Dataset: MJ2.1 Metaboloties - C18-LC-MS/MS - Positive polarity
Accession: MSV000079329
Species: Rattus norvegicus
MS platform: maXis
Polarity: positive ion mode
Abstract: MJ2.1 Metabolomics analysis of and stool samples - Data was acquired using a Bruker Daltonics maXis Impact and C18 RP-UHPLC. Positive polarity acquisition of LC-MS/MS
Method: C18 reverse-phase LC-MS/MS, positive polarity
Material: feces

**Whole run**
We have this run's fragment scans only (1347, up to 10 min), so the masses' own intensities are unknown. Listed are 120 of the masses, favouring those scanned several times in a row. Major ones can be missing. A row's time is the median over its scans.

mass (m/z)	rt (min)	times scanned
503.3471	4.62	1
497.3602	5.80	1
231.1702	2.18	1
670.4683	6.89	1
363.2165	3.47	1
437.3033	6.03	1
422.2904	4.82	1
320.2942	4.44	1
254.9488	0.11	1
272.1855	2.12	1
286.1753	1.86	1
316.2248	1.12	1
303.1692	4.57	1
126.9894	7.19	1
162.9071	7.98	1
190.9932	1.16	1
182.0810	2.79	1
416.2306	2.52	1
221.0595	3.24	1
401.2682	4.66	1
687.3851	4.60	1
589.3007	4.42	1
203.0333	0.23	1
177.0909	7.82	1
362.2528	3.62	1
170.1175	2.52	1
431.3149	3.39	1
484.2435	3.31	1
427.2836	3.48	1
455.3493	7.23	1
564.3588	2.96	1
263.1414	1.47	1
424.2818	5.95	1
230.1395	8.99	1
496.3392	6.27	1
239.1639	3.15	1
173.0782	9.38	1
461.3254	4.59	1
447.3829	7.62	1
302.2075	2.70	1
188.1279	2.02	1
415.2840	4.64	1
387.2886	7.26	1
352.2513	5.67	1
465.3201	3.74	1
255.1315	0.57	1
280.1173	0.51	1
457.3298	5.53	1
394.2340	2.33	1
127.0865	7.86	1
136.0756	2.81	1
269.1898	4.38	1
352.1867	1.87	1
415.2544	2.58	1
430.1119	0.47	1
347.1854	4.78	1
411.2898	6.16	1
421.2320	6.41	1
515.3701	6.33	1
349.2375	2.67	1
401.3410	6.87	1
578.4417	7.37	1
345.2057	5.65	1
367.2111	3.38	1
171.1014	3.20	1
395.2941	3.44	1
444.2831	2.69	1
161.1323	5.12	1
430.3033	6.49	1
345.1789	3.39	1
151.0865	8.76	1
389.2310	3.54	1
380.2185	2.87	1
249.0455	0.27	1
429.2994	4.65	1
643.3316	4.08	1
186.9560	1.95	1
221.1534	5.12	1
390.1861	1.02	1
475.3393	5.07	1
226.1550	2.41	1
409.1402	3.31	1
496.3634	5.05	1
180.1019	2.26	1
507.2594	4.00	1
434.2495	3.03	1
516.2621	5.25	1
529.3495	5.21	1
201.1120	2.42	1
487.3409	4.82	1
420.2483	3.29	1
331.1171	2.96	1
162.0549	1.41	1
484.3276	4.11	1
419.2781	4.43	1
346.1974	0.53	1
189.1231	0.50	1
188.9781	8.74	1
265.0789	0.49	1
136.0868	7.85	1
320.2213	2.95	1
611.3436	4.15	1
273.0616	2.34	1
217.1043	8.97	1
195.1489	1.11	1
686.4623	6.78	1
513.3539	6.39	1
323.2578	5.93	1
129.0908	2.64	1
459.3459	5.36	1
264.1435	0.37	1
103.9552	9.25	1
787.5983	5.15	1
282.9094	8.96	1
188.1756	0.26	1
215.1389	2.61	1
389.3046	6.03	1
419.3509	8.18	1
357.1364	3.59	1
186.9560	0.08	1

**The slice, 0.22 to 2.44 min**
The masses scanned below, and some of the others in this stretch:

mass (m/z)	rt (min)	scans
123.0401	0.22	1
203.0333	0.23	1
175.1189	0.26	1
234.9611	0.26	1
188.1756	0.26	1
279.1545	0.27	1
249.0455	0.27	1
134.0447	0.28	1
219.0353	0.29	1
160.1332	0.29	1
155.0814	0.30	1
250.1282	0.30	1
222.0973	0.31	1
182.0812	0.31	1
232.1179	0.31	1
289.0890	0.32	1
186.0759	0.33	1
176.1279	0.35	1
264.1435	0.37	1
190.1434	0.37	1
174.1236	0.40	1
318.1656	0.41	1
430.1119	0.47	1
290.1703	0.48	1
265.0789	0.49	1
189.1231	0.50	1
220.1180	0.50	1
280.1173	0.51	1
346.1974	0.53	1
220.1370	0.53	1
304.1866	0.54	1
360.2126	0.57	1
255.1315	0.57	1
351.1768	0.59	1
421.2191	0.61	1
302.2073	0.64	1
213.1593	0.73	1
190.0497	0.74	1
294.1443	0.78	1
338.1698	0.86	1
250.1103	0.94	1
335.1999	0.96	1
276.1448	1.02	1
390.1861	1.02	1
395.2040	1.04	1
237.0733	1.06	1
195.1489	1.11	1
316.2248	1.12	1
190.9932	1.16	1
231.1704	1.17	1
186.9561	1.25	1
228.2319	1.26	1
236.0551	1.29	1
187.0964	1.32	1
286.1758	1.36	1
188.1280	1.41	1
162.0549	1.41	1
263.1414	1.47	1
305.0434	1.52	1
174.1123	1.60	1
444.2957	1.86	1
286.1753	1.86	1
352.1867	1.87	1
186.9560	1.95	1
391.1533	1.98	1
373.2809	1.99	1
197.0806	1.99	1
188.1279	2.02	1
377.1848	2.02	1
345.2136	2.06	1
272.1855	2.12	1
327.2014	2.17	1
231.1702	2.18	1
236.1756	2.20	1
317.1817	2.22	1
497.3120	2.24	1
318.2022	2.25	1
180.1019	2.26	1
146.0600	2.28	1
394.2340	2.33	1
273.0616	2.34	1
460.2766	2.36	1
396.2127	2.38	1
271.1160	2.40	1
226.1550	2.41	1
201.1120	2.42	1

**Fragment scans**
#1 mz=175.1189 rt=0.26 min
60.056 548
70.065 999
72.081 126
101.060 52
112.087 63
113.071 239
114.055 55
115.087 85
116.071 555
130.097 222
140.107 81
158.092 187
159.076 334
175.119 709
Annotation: Tentative: Arginine (C6H14N4O2, [M+H]+), N=C(N)NCCCC(N)C(=O)O, or a close isomer. Class: Organic acids and derivatives / Carboxylic acids and derivatives.
Fragment ions: 175.119 precursor; 158.092 C6H12N3O2+; 130.097 C5H12N3O+; 116.071 C5H10NO2+; 115.087 C5H11N2O+; 113.071 C5H9N2O+; 112.087 C5H10N3+; 72.081 C4H10N+; 70.065 C4H8N+

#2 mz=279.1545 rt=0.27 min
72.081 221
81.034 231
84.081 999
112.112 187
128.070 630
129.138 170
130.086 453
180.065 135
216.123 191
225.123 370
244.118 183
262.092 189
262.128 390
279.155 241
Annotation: Likely formula C11H22N2O6 ([M+H]+, ion C11H23N2O6+). Likely class: Carboxylic acids and derivatives.
Candidates for C11H22N2O6 [M+H]+, with the chance of each: 0.39 NC(CCCCNCC(=O)C(O)C(O)CO)C(=O)O; 0.17 NC(CCCCNCC1(O)OCC(O)C1O)C(=O)O; 0.44 something else
Fragment ions: 279.155 precursor; 262.128 C11H20NO6+; 244.118 C11H18NO5+; 225.123 C11H17N2O3+; 216.123 C10H18NO4+; 180.065 C9H10NO3+; 130.086 C6H12NO2+; 129.138 C7H17N2+; 128.070 C6H10NO2+; 112.112 C7H14N+; 84.081 C5H10N+; 81.034 C5H5O+; 72.081 C4H10N+

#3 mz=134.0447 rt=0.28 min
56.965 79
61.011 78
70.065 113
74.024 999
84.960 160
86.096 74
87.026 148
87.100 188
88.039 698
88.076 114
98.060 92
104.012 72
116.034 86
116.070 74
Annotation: [M+H]+ of C4H7NO4, probably Aspartic acid, NC(CC(=O)O)C(=O)O. Likely class: Carboxylic acids and derivatives.
Candidates for C4H7NO4 [M+H]+, with the chance of each: 0.81 Aspartic acid, NC(CC(=O)O)C(=O)O; 0.19 something else
Fragment ions: 116.034 C4H6NO3+; 88.039 C3H6NO2+; 74.024 C2H4NO2+

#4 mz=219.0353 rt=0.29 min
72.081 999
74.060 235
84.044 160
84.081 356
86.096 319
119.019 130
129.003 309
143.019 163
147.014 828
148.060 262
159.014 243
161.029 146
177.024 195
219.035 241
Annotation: Mass differences fit C2H2O to 177.024, C2H4O2 to 159.014. No confident formula. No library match.

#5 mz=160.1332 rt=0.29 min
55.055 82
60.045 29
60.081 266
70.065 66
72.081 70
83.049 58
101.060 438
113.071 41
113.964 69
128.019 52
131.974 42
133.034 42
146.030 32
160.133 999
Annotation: The ion is C8H18NO2+.
Fragment ions: 160.133 precursor; 101.060 C5H9O2+; 83.049 C5H7O+; 72.081 C4H10N+; 70.065 C4H8N+; 60.081 C3H10N+; 60.045 C2H6NO+; 55.055 C4H7+

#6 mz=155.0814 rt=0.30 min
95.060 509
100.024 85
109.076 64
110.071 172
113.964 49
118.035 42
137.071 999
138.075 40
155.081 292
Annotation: Likely formula C7H10N2O2 ([M+H]+, ion C7H11N2O2+).
Candidates for C7H10N2O2 [M+H]+, with the chance of each: 0.10 3-(1-methylimidazol-4-yl)propanoic acid, Cn1cnc(CCC(=O)O)c1; 0.90 something else
Fragment ions: 155.081 precursor; 137.071 C7H9N2O+; 109.076 C6H9N2+; 95.060 C5H7N2+

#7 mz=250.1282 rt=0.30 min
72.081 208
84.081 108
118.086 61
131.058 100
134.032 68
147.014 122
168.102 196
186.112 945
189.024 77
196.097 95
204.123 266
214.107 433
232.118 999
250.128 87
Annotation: Likely formula C10H19NO6 ([M+H]+, ion C10H20NO6+). Likely class: Carboxylic acids and derivatives.
Candidates for C10H19NO6 [M+H]+, with the chance of each: 0.14 CC(C)C(NCC1(O)OCC(O)C1O)C(=O)O (in silico); 0.13 CC(C)C(NCC(=O)C(O)C(O)CO)C(=O)O; 0.04 O=C(O)CCCCNCC1(O)OCC(O)C1O; 0.69 something else
Fragment ions: 250.128 precursor; 232.118 C10H18NO5+; 214.107 C10H16NO4+; 204.123 C9H18NO4+; 196.097 C10H14NO3+; 186.112 C9H16NO3+; 168.102 C9H14NO2+; 118.086 C5H12NO2+; 84.081 C5H10N+; 72.081 C4H10N+

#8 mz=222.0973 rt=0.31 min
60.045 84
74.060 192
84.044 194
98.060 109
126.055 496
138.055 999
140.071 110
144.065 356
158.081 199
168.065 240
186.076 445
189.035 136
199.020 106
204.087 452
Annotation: Likely formula C8H15NO6 ([M+H]+, ion C8H16NO6+). Likely class: Organooxygen compounds.
Candidates for C8H15NO6 [M+H]+, with the chance of each: 0.11 N-Acetyl-D-Mannosamine, CC(=O)NC(C=O)C(O)C(O)C(O)CO; 0.10 N-acetylglucosamine, CC(=O)NC1C(O)OC(CO)C(O)C1O; 0.04 CN(C=O)C1C(O)OC(CO)C(O)C1O; 0.75 something else
Fragment ions: 204.087 C8H14NO5+; 186.076 C8H12NO4+; 168.065 C8H10NO3+; 158.081 C7H12NO3+; 144.065 C6H10NO3+; 140.071 C7H10NO2+; 138.055 C7H8NO2+; 126.055 C6H8NO2+; 98.060 C5H8NO+; 84.044 C4H6NO+; 74.060 C3H8NO+; 60.045 C2H6NO+

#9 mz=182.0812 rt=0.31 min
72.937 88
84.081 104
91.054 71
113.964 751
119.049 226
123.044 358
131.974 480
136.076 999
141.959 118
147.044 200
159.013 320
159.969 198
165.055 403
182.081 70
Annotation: The ion is C9H12NO3+. Likely class: Carboxylic acids and derivatives. May be an in-source fragment.
Fragment ions: 182.081 precursor; 165.055 C9H9O3+; 147.044 C9H7O2+; 136.076 C8H10NO+; 123.044 C7H7O2+; 119.049 C8H7O+; 91.054 C7H7+; 84.081 C5H10N+

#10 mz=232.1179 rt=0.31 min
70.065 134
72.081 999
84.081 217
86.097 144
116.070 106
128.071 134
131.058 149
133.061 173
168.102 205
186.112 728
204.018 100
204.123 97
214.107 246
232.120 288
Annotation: Comes out with scan 7, and the two masses fit one molecule, C10H19NO6, as [M+H]+ there and [M+H-H2O]+ here. So this ion is probably C10H18NO5+.
Fragment ions: 232.120 precursor; 214.107 C10H16NO4+; 204.123 C9H18NO4+; 186.112 C9H16NO3+; 168.102 C9H14NO2+; 128.071 C6H10NO2+; 116.070 C5H10NO2+; 86.097 C5H12N+; 84.081 C5H10N+; 72.081 C4H10N+; 70.065 C4H8N+

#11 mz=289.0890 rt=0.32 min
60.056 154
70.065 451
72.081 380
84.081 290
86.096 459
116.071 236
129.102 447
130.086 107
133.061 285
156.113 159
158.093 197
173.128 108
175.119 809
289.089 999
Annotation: Small ions: 116.071 C5H10NO2+, 86.096 C5H12N+, 84.081 C5H10N+, 72.081 C4H10N+, 70.065 C4H8N+. Often a marker: 86.096 (leucine or isoleucine immonium), 84.081 (lysine or pipecolate immonium), 70.065 (proline immonium); isomers are possible. No confident formula. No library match.

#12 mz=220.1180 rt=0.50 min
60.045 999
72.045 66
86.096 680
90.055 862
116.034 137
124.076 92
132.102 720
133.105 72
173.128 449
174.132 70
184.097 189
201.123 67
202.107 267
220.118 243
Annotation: [M+H]+ of C9H17NO5, probably pantothenic acid, CC(C)(CO)C(O)C(=O)NCCC(=O)O.
Candidates for C9H17NO5 [M+H]+, with the chance of each: 0.83 pantothenic acid, CC(C)(CO)C(O)C(=O)NCCC(=O)O; 0.17 something else
Fragment ions: 220.118 precursor; 202.107 C9H16NO4+; 184.097 C9H14NO3+; 132.102 C6H14NO2+; 124.076 C7H10NO+; 116.034 C4H6NO3+; 90.055 C3H8NO2+; 86.096 C5H12N+; 72.045 C3H6NO+; 60.045 C2H6NO+

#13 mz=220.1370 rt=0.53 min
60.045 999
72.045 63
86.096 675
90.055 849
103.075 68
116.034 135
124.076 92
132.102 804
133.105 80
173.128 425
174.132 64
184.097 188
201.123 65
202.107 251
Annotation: [M+H]+ of C9H18N2O4; a weak lead is Serylleucine, CC(C)CC(NC(=O)C(N)CO)C(=O)O or something close to it. Likely class: Carboxylic acids and derivatives. The selected precursor is its M+1 isotope peak.

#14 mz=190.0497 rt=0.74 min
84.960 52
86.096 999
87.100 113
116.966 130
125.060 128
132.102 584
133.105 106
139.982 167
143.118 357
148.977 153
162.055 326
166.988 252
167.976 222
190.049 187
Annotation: Best ion formula, uncertain: C10H8NO3+. Much of the strong signal is not assigned to this ion.

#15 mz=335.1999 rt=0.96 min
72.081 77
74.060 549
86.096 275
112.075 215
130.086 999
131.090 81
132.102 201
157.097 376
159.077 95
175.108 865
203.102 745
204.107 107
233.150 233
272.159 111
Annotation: Small ions: 159.077 C6H11N2O3+, 157.097 C7H13N2O2+, 132.102 C6H14NO2+, 86.096 C5H12N+, 74.060 C3H8NO+, 72.081 C4H10N+. Often a marker: 86.096 (leucine or isoleucine immonium); isomers are possible. Formula candidates: C15H31N2O4S+ 0.36. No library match.

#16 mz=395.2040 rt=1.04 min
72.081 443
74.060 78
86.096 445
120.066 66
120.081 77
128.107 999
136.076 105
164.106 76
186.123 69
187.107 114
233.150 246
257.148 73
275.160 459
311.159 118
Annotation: Small ions: 128.107 C7H14NO+, 120.081 C8H10N+, 86.096 C5H12N+, 74.060 C3H8NO+, 72.081 C4H10N+. Often a marker: 86.096 (leucine or isoleucine immonium); isomers are possible. No confident formula. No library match.

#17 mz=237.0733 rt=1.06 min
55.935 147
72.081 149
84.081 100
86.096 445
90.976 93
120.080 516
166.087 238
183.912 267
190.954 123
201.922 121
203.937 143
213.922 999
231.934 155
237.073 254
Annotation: Small ions: 86.096 C5H12N+, 84.081 C5H10N+, 72.081 C4H10N+. Often a marker: 86.096 (leucine or isoleucine immonium); isomers are possible. No confident formula. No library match.

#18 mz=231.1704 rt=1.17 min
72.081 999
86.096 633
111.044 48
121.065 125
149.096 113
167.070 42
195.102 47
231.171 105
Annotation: [M+H]+ of C11H22N2O3; a weak lead is ValylIsoleucine, CCC(C)C(NC(=O)C(N)C(C)C)C(=O)O or something close to it. Likely class: Carboxylic acids and derivatives.
Fragment ions: 231.171 precursor; 149.096 C10H13O+; 121.065 C8H9O+; 111.044 C6H7O2+; 86.096 C5H12N+; 72.081 C4H10N+

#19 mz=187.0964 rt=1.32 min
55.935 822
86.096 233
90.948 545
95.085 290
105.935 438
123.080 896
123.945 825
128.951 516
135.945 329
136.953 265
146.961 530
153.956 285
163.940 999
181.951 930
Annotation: Likely inorganic or metal-containing ion.

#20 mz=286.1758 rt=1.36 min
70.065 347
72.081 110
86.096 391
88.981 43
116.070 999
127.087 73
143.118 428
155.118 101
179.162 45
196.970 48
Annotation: [M+H]+ of C13H23N3O4; a weak lead is Ala-Val-Pro, CC(N)C(=O)NC(C(=O)N1CCCC1C(=O)O)C(C)C or something close to it. Likely class: Carboxylic acids and derivatives.
Fragment ions: 155.118 C8H15N2O+; 143.118 C7H15N2O+; 127.087 C6H11N2O+; 116.070 C5H10NO2+; 86.096 C5H12N+; 72.081 C4H10N+; 70.065 C4H8N+

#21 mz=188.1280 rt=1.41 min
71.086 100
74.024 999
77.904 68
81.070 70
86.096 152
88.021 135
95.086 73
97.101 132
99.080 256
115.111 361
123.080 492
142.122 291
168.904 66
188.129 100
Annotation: Tentatively 2-amino-4-oxononanoic acid, CCCCCC(=O)CC(N)C(=O)O (C9H17NO3, [M+H]+). Likely class: Carboxylic acids and derivatives.
Candidates for C9H17NO3 [M+H]+, with the chance of each: 0.68 2-amino-4-oxononanoic acid, CCCCCC(=O)CC(N)C(=O)O; 0.32 something else
Fragment ions: 188.129 precursor; 142.122 C8H16NO+; 123.080 C8H11O+; 115.111 C7H15O+; 99.080 C6H11O+; 97.101 C7H13+; 95.086 C7H11+; 86.096 C5H12N+; 81.070 C6H9+; 74.024 C2H4NO2+; 71.086 C5H11+

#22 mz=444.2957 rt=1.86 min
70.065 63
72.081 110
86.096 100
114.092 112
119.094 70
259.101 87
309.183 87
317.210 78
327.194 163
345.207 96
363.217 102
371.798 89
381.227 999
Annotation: Best ion formula, uncertain: C23H42NO7+. The call may need more than this one scan.
Fragment ions: 381.227 C21H33O6+; 363.217 C21H31O5+; 345.207 C21H29O4+; 327.194 C21H27O3+; 317.210 C20H29O3+; 114.092 C6H12NO+; 86.096 C5H12N+; 72.081 C4H10N+; 70.065 C4H8N+

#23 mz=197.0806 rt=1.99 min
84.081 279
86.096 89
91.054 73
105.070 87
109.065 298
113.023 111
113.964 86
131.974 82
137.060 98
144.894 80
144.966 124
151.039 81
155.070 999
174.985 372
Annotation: Mass differences fit C2H2O to 155.070. Small ions: 137.060 C8H9O2+, 113.023 C5H5O3+, 109.065 C7H9O+, 105.070 C8H9+, 91.054 C7H7+. No confident formula. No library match.

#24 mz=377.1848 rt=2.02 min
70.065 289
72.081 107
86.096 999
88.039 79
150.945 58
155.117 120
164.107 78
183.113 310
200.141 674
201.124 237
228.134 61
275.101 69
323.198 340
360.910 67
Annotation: Small ions: 88.039 C3H6NO2+, 86.096 C5H12N+, 72.081 C4H10N+, 70.065 C4H8N+. Often a marker: 86.096 (leucine or isoleucine immonium), 70.065 (proline immonium); isomers are possible. No confident formula. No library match.

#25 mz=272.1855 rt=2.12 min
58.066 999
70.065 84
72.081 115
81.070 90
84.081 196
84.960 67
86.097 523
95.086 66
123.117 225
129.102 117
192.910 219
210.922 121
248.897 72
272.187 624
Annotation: Likely formula C14H25NO4 ([M+H]+, ion C14H26NO4+). A better scan would help confirm this.
Candidates for C14H25NO4 [M+H]+, with the chance of each: 0.27 COC(=O)CCC(=O)OC1CC(C)(C)NC(C)(C)C1; 0.23 CC1(C)CC(OC(=O)CCCC(=O)O)CC(C)(C)N1; 0.03 CC(CC(=O)OC1CC(C)(C)NC(C)(C)C1)C(=O)O; 0.47 something else
Fragment ions: 272.187 precursor; 123.117 C9H15+; 95.086 C7H11+; 86.097 C5H12N+; 84.081 C5H10N+; 81.070 C6H9+; 72.081 C4H10N+; 70.065 C4H8N+; 58.066 C3H8N+

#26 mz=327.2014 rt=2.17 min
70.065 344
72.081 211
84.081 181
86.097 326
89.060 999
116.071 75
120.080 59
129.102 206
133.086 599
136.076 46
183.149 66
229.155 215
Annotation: Small ions: 129.102 C6H13N2O+, 120.080 C8H10N+, 116.071 C5H10NO2+, 89.060 C4H9O2+, 86.097 C5H12N+, 84.081 C5H10N+, 72.081 C4H10N+, 70.065 C4H8N+. Often a marker: 89.060 (polyethylene glycol unit), 86.097 (leucine or isoleucine immonium), 84.081 (lysine or pipecolate immonium); isomers are possible. Formula candidates: C15H27N4O4+ 0.24. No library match.

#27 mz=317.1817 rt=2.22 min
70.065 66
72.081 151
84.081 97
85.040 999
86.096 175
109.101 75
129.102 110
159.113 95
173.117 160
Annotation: Best ion formula, uncertain: C13H25N4O5+. The call may need more than this one scan.
Fragment ions: 173.117 C9H17O3+; 159.113 C7H15N2O2+; 129.102 C6H13N2O+; 109.101 C8H13+; 86.096 C5H12N+; 85.040 C3H5N2O+; 84.081 C5H10N+; 72.081 C4H10N+; 70.065 C4H8N+

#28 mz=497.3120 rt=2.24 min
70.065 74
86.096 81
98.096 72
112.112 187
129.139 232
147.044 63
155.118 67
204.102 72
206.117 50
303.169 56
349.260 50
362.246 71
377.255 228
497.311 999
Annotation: Likely formula C28H40N4O4 ([M+H]+, ion C28H41N4O4+).
Candidates for C28H40N4O4 [M+H]+, with the chance of each: 0.20 O=C1CC(c2ccc(O)cc2)NCCCNCCCCN(C(=O)CCc2ccc(O)cc2)CCCN1 (in silico); 0.80 something else
Fragment ions: 497.311 precursor; 377.255 C20H33N4O3+; 349.260 C19H33N4O2+; 303.169 C17H23N2O3+; 206.117 C12H16NO2+; 204.102 C12H14NO2+; 155.118 C8H15N2O+; 147.044 C9H7O2+; 129.139 C7H17N2+; 112.112 C7H14N+; 98.096 C6H12N+; 86.096 C5H12N+; 70.065 C4H8N+

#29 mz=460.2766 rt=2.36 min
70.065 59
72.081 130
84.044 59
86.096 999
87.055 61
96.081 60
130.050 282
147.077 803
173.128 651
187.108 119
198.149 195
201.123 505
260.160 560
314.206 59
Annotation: Likely formula C20H37N5O7 ([M+H]+, ion C20H38N5O7+).
Fragment ions: 314.206 C15H28N3O4+; 260.160 C11H22N3O4+; 201.123 C9H17N2O3+; 198.149 C11H20NO2+; 187.108 C8H15N2O3+; 173.128 C8H17N2O2+; 147.077 C5H11N2O3+; 130.050 C5H8NO3+; 96.081 C6H10N+; 87.055 C3H7N2O+; 86.096 C5H12N+; 84.044 C4H6NO+; 72.081 C4H10N+; 70.065 C4H8N+

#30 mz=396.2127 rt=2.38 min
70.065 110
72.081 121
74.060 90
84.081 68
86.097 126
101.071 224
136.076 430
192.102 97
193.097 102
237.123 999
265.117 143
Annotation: [M+H]+ of C19H29N3O6; a weak lead is Thr-Tyr-Ile, CCC(C)C(NC(=O)C(Cc1ccc(O)cc1)NC(=O)C(N)C(C)O)C(=O)O or something close to it.
Fragment ions: 265.117 C13H17N2O4+; 237.123 C12H17N2O3+; 193.097 C10H13N2O2+; 192.102 C11H14NO2+; 136.076 C8H10NO+; 101.071 C4H9N2O+; 86.097 C5H12N+; 84.081 C5H10N+; 74.060 C3H8NO+; 72.081 C4H10N+; 70.065 C4H8N+

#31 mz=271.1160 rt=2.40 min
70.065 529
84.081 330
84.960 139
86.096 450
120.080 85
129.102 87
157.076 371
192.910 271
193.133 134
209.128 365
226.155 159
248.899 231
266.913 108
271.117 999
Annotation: Small ions: 157.076 C10H9N2+, 129.102 C6H13N2O+, 120.080 C8H10N+, 86.096 C5H12N+, 84.081 C5H10N+, 70.065 C4H8N+. Often a marker: 120.080 (phenylalanine immonium), 86.096 (leucine or isoleucine immonium), 84.081 (lysine or pipecolate immonium); isomers are possible. No confident formula. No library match.

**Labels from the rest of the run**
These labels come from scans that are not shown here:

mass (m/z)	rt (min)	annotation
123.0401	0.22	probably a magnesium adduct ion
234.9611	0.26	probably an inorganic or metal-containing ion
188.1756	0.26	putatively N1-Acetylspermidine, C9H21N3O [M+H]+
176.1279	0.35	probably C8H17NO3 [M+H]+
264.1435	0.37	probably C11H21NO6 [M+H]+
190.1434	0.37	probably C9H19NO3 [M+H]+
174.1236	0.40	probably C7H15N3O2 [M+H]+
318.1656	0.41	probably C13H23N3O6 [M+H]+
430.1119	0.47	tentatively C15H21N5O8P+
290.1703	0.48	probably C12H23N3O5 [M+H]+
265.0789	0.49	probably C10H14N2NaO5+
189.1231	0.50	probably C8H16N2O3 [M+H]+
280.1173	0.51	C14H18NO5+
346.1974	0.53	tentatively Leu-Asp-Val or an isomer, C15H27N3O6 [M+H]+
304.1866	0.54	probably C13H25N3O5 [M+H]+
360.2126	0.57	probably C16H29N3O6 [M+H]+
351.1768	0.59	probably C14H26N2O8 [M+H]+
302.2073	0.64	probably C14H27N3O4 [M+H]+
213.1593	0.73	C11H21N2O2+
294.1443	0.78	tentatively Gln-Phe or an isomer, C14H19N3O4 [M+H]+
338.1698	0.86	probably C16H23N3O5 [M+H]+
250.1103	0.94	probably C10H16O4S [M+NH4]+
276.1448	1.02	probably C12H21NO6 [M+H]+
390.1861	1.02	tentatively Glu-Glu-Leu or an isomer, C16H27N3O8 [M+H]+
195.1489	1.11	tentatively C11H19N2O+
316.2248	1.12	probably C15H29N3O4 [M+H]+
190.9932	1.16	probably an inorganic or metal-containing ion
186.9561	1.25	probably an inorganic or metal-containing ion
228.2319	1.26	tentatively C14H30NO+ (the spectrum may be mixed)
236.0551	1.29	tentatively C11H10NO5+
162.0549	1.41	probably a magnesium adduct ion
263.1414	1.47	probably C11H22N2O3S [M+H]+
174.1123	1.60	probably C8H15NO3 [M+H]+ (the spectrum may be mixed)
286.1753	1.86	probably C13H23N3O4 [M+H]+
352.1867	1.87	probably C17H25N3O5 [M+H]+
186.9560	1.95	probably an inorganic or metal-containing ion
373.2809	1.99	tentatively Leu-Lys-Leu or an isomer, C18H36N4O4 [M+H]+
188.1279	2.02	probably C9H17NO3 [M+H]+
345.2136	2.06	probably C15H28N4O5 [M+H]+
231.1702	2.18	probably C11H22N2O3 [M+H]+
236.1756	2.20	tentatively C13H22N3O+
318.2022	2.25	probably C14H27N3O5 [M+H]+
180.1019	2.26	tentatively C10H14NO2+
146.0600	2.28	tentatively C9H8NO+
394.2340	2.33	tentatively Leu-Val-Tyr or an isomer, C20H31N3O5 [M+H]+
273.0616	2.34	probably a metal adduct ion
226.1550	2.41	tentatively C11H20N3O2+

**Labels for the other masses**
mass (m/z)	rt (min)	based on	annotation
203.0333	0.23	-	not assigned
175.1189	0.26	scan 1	tentatively Arginine or an isomer, C6H14N4O2 [M+H]+
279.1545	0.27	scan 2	probably C11H22N2O6 [M+H]+
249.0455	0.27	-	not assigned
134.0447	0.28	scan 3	likely Aspartic acid, C4H7NO4 [M+H]+
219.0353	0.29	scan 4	not assigned
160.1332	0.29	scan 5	C8H18NO2+
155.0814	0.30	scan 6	probably C7H10N2O2 [M+H]+
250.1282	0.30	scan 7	probably C10H19NO6 [M+H]+
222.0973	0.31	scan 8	probably C8H15NO6 [M+H]+
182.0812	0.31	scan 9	C9H12NO3+
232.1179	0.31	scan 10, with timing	probably [M+H-H2O]+ of the molecule that gives 250.1282 (C10H19NO6)
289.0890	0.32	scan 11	not assigned
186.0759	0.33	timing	probably [M+H-2H2O]+ of the molecule that gives 222.0973 (C8H15NO6)
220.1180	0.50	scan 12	likely pantothenic acid, C9H17NO5 [M+H]+
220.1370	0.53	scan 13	perhaps an isotope peak of C9H19N2O4+
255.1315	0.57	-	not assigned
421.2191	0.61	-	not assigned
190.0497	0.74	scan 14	tentatively C10H8NO3+ (the spectrum may be mixed)
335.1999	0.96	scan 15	not assigned
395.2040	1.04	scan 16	not assigned
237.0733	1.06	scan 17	not assigned
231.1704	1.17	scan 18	tentatively ValylIsoleucine or an isomer, C11H22N2O3 [M+H]+
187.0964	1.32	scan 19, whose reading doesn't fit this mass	not assigned
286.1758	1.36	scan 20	tentatively Ala-Val-Pro or an isomer, C13H23N3O4 [M+H]+
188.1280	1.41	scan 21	tentatively 2-amino-4-oxononanoic acid, C9H17NO3 [M+H]+
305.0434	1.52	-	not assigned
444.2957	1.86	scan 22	tentatively C23H42NO7+
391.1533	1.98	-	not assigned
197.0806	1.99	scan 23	not assigned
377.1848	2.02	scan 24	not assigned
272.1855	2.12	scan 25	probably C14H25NO4 [M+H]+
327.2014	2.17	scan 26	not assigned
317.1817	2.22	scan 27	tentatively C13H25N4O5+
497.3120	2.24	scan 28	probably C28H40N4O4 [M+H]+
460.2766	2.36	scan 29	probably C20H37N5O7 [M+H]+
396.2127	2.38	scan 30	tentatively Thr-Tyr-Ile or an isomer, C19H29N3O6 [M+H]+
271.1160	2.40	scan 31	not assigned
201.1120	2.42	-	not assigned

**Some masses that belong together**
- At 0.30 min, 2 masses probably come from one molecule, C10H19NO6: 250.1282 [M+H]+ and 232.1179 [M+H-H2O]+.
- At 0.31 min, 2 masses probably come from one molecule, C8H15NO6: 222.0973 [M+H]+ and 186.0759 [M+H-2H2O]+.